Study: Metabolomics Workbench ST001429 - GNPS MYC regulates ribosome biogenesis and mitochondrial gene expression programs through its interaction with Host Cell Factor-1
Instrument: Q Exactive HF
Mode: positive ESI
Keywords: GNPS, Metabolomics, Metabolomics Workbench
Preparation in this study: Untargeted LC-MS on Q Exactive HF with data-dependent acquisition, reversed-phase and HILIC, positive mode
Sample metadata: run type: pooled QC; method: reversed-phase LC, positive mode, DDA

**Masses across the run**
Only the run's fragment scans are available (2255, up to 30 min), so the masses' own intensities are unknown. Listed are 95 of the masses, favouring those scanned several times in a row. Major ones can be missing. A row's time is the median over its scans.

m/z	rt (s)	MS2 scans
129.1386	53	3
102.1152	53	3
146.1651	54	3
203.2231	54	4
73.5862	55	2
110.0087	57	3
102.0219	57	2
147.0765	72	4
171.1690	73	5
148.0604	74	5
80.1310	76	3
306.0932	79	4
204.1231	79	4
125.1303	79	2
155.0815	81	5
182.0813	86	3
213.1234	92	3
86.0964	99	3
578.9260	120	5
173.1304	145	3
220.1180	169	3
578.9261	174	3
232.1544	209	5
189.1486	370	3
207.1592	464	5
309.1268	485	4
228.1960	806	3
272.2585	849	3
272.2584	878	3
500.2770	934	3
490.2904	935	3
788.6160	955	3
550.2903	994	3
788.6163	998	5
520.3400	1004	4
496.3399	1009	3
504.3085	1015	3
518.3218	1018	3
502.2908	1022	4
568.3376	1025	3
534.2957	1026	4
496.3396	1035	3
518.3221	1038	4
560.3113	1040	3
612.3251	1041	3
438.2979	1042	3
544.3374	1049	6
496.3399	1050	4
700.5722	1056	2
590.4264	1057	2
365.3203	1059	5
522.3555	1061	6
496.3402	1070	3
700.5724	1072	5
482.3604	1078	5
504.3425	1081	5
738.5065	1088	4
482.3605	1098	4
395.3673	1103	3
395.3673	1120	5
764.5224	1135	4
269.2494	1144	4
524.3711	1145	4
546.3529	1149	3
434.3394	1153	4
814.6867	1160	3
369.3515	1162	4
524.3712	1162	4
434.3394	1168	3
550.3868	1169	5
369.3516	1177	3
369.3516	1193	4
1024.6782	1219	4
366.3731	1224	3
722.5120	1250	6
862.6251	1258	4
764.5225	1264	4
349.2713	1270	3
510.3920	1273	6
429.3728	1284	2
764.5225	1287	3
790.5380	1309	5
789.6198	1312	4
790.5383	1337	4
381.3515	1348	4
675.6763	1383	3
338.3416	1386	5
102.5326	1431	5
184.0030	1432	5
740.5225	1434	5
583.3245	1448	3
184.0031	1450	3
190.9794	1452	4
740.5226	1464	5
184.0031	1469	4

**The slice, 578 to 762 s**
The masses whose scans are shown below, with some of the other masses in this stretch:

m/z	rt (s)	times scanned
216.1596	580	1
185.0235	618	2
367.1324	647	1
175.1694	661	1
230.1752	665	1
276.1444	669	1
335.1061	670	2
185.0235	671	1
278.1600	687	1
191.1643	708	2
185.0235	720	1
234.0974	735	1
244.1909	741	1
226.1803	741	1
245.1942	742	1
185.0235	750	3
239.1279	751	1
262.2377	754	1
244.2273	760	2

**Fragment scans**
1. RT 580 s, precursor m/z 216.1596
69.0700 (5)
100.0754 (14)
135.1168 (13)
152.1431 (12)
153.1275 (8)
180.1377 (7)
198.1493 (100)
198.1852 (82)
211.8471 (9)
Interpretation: Ion C11H22NO3+, likely [M+H]+ of C11H21NO3; structure open.
Assigned peaks: 198.1493 C11H20NO2+ loss of H2O; 180.1377 C11H18NO+ loss of 2 H2O; 153.1275 C10H17O+ loss of CH5NO2; 152.1431 C10H18N+ loss of CH2O2 + H2O; 135.1168 C10H15+; 100.0754 C5H10NO+; 69.0700 C5H9+

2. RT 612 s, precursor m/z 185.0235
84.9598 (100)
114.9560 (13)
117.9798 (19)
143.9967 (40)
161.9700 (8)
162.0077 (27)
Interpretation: Likely calcium adduct ion: CaC5H9N2O3+.

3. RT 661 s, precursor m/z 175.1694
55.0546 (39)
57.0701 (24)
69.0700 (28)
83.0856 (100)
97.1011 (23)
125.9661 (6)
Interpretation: Ion C10H23O2+, likely [M+H]+ of C10H22O2; structure open. Likely class: Fatty Acyls.
Assigned peaks: 97.1011 C7H13+; 83.0856 C6H11+; 69.0700 C5H9+; 57.0701 C4H9+; 55.0546 C4H7+
Chance of each structure for C10H22O2 [M+H]+: 7% 1,10-Decanediol, OCCCCCCCCCCO; 4% 3,7-dimethyloctane-1,7-diol, CC(CCO)CCCC(C)(C)O; 89% something else

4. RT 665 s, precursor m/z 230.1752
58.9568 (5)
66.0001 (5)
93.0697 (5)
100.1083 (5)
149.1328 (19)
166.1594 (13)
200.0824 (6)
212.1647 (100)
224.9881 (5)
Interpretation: Ion C12H24NO3+, likely [M+H]+ of C12H23NO3; structure open. Likely class: Fatty Acyls.
Assigned peaks: 212.1647 C12H22NO2+ loss of H2O; 166.1594 C11H20N+ loss of CH2O2 + H2O; 149.1328 C11H17+; 93.0697 C7H9+
Chance of each structure for C12H23NO3 [M+H]+: 21% 12-amino-12-oxododecanoic acid, NC(=O)CCCCCCCCCCC(=O)O (in silico); 79% something else

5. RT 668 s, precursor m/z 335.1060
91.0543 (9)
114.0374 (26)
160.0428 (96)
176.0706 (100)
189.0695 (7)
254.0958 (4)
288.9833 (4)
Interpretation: [M+H]+ of Penicillin G (C16H18N2O4S); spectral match. CC1(C)SC2C(NC(=O)Cc3ccccc3)C(=O)N2C1C(=O)O. Compound class: Carboxylic acids and derivatives.
Assigned peaks: 176.0706 C10H10NO2+; 160.0428 C6H10NO2S+; 114.0374 C5H8NS+; 91.0543 C7H7+ benzyl/tropylium

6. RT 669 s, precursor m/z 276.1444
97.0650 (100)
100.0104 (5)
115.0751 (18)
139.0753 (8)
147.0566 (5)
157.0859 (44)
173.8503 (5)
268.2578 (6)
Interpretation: Ion C12H22NO6+, likely [M+NH4]+ of C12H18O6; structure open. Likely class: Carboxylic acids and derivatives.
Assigned peaks: 157.0859 C8H13O3+; 139.0753 C8H11O2+; 115.0751 C6H11O2+; 97.0650 C6H9O+

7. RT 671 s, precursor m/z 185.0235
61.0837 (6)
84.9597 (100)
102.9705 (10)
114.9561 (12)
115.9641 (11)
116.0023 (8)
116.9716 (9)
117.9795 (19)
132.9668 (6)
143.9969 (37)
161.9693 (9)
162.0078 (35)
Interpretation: Likely calcium adduct ion: CaC5H9N2O3+.

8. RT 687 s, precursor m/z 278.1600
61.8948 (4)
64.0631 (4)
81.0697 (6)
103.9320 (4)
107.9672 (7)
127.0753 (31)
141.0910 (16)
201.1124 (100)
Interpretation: Ion C12H24NO6+, likely [M+NH4]+ of C12H20O6; structure open.
Assigned peaks: 201.1124 C10H17O4+ loss of C2H7NO2; 141.0910 C8H13O2+; 127.0753 C7H11O2+; 81.0697 C6H9+

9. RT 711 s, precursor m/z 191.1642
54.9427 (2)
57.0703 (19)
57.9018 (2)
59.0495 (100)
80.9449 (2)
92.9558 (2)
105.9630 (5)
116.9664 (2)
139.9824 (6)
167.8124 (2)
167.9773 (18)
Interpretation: Ion C10H23O3+, likely [M+H]+ of C10H22O3; structure open. Likely class: Organooxygen compounds.
Assigned peaks: 59.0495 C3H7O+; 57.0703 C4H9+
Chance of each structure for C10H22O3 [M+H]+: 21% 1-(1-butoxypropan-2-yloxy)propan-2-ol, CCCCOCC(C)OCC(C)O; 5% 3-(3-butoxypropoxy)propan-1-ol, CCCCOCCCOCCCO (in silico); 4% 2-(2-butoxypropoxy)propan-1-ol, CCCCOC(C)COC(C)CO; 70% something else

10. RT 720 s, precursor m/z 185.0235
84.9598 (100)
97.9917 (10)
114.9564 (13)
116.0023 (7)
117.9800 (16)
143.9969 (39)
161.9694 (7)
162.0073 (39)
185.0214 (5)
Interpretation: Likely calcium adduct ion: CaC5H9N2O3+.

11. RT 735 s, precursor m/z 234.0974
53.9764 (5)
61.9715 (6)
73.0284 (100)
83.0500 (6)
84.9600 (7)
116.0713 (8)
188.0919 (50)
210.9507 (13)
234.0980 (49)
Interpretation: The ion is C9H16NO6+. Likely class: Carboxylic acids and derivatives.
Assigned peaks: 234.0980 precursor; 188.0919 C8H14NO4+ loss of CH2O2; 116.0713 C5H10NO2+; 83.0500 C5H7O+; 73.0284 C3H5O2+
Chance of each structure for C9H15NO6 [M+H]+: 42% 2-[bis(2-formyloxyethyl)amino]ethyl formate, O=COCCN(CCOC=O)CCOC=O; 5% 3-[bis(2-formyloxyethyl)amino]propanoic acid, O=COCCN(CCOC=O)CCC(=O)O; 4% 3-[bis(2-carboxyethyl)amino]propanoic acid, O=C(O)CCN(CCC(=O)O)CCC(=O)O; 49% something else

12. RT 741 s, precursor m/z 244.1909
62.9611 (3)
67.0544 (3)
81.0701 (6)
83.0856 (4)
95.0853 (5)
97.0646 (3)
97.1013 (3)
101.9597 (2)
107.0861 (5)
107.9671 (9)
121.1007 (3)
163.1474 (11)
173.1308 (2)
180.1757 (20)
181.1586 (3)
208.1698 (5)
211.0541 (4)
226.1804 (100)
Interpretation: Ion C13H26NO3+, likely [M+H]+ of C13H25NO3; structure open. Likely class: Fatty Acyls.
Assigned peaks: 226.1804 C13H24NO2+ loss of H2O; 208.1698 C13H22NO+ loss of 2 H2O; 180.1757 C12H22N+ loss of CH2O2 + H2O; 163.1474 C12H19+; 107.0861 C8H11+; 95.0853 C7H11+; 83.0856 C6H11+; 81.0701 C6H9+
Chance of each structure for C13H25NO3 [M+H]+: 21% 13-amino-13-oxotridecanoic acid, NC(=O)CCCCCCCCCCCC(=O)O (in silico); 79% something else

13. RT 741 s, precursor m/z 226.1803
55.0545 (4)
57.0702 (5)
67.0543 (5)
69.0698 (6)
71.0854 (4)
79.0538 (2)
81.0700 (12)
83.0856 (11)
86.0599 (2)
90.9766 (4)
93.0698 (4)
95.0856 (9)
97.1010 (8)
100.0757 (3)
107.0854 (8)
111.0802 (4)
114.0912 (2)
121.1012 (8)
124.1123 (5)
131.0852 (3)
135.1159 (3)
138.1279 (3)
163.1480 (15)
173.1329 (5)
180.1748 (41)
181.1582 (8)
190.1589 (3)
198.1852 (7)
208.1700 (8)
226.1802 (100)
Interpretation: Elutes with scan 12, and together they fit one molecule, C13H25NO3, as [M+H]+ there and [M+H-H2O]+ here. That would make the ion C13H24NO2+.
Assigned peaks: 226.1802 precursor; 181.1582 C12H21O+ loss of CH3NO; 180.1748 C12H22N+ loss of CH2O2; 163.1480 C12H19+ loss of CH5NO2; 138.1279 C9H16N+ loss of C4H8O2; 124.1123 C8H14N+; 121.1012 C9H13+; 114.0912 C6H12NO+; 111.0802 C7H11O+; 107.0854 C8H11+; 100.0757 C5H10NO+; 97.1010 C7H13+; 95.0856 C7H11+; 93.0698 C7H9+; 83.0856 C6H11+; 81.0700 C6H9+; 79.0538 C6H7+; 71.0854 C5H11+; 69.0698 C5H9+; 67.0543 C5H7+; 57.0702 C4H9+; 55.0545 C4H7+

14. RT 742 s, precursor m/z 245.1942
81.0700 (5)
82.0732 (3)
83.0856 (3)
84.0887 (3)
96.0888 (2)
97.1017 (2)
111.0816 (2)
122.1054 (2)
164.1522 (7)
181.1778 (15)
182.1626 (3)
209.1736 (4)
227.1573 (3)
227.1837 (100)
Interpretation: The ion is C13H26NO3+. What was isolated is the M+1 isotope of that ion.

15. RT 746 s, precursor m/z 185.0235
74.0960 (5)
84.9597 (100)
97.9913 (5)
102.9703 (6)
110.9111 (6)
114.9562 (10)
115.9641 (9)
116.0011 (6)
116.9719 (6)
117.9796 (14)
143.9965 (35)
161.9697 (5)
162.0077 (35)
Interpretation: Likely calcium adduct ion: CaC5H9N2O3+.

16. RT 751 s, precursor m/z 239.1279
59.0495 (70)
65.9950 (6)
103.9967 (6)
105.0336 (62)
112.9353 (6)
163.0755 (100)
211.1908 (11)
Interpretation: Ion C13H19O4+, likely [M+H]+ of C13H18O4; structure open.
Assigned peaks: 163.0755 C10H11O2+ loss of C3H8O2; 105.0336 C7H5O+; 59.0495 C3H7O+
Chance of each structure for C13H18O4 [M+H]+: 14% 2-[2-(2-methoxyethoxy)ethoxy]-1-phenylethanone, COCCOCCOCC(=O)c1ccccc1; 9% 1-(2-hydroxypropoxy)propan-2-yl benzoate, CC(O)COCC(C)OC(=O)c1ccccc1; 77% something else

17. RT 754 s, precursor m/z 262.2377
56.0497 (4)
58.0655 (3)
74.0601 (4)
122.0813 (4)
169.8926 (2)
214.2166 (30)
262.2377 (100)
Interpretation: The ion is C14H32NO3+.
Assigned peaks: 262.2377 precursor; 214.2166 C13H28NO+ loss of CH4O2; 122.0813 C4H12NO3+; 74.0601 C3H8NO+; 58.0655 C3H8N+; 56.0497 C3H6N+

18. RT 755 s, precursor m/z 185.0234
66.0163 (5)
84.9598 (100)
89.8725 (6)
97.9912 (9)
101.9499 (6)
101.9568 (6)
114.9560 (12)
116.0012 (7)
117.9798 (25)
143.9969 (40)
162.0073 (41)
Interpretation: Likely calcium adduct ion: CaC5H9N2O3+.

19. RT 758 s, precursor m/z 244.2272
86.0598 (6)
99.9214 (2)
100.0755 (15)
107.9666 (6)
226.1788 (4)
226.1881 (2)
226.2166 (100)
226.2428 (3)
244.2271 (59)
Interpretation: Ion C14H30NO2+, likely [M+H]+ of C14H29NO2; structure open.
Assigned peaks: 244.2271 precursor; 226.2166 C14H28NO+ loss of H2O; 100.0755 C5H10NO+; 86.0598 C4H8NO+

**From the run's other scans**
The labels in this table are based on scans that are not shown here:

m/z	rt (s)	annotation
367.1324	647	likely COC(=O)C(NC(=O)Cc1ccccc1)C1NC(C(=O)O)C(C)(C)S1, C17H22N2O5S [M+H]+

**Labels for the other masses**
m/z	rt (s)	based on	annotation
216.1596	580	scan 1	probably C11H21NO3 [M+H]+
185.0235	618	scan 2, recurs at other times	probably a calcium adduct ion (perhaps background, or a peak's tail)
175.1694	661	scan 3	probably C10H22O2 [M+H]+
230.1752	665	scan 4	probably C12H23NO3 [M+H]+
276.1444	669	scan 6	probably C12H18O6 [M+NH4]+
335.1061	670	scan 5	putatively Penicillin G, C16H18N2O4S [M+H]+
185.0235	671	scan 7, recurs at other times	probably a calcium adduct ion (perhaps background, or a peak's tail)
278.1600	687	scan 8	probably C12H20O6 [M+NH4]+
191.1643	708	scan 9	probably C10H22O3 [M+H]+
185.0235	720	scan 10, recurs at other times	probably a calcium adduct ion (perhaps background, or a peak's tail)
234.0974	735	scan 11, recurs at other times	C9H16NO6+ (perhaps background, or a peak's tail)
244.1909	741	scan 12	probably C13H25NO3 [M+H]+
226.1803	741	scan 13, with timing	probably [M+H-H2O]+ of the molecule that gives 244.1909 (C13H25NO3)
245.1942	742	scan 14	perhaps an isotope peak of C13H26NO3+
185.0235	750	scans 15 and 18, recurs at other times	probably a calcium adduct ion (perhaps background, or a peak's tail)
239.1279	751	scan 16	probably C13H18O4 [M+H]+
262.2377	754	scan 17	C14H32NO3+
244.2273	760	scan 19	probably C14H29NO2 [M+H]+

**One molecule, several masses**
- At 741 s, 2 masses probably come from one molecule, C13H25NO3: 244.1909 [M+H]+ and 226.1803 [M+H-H2O]+.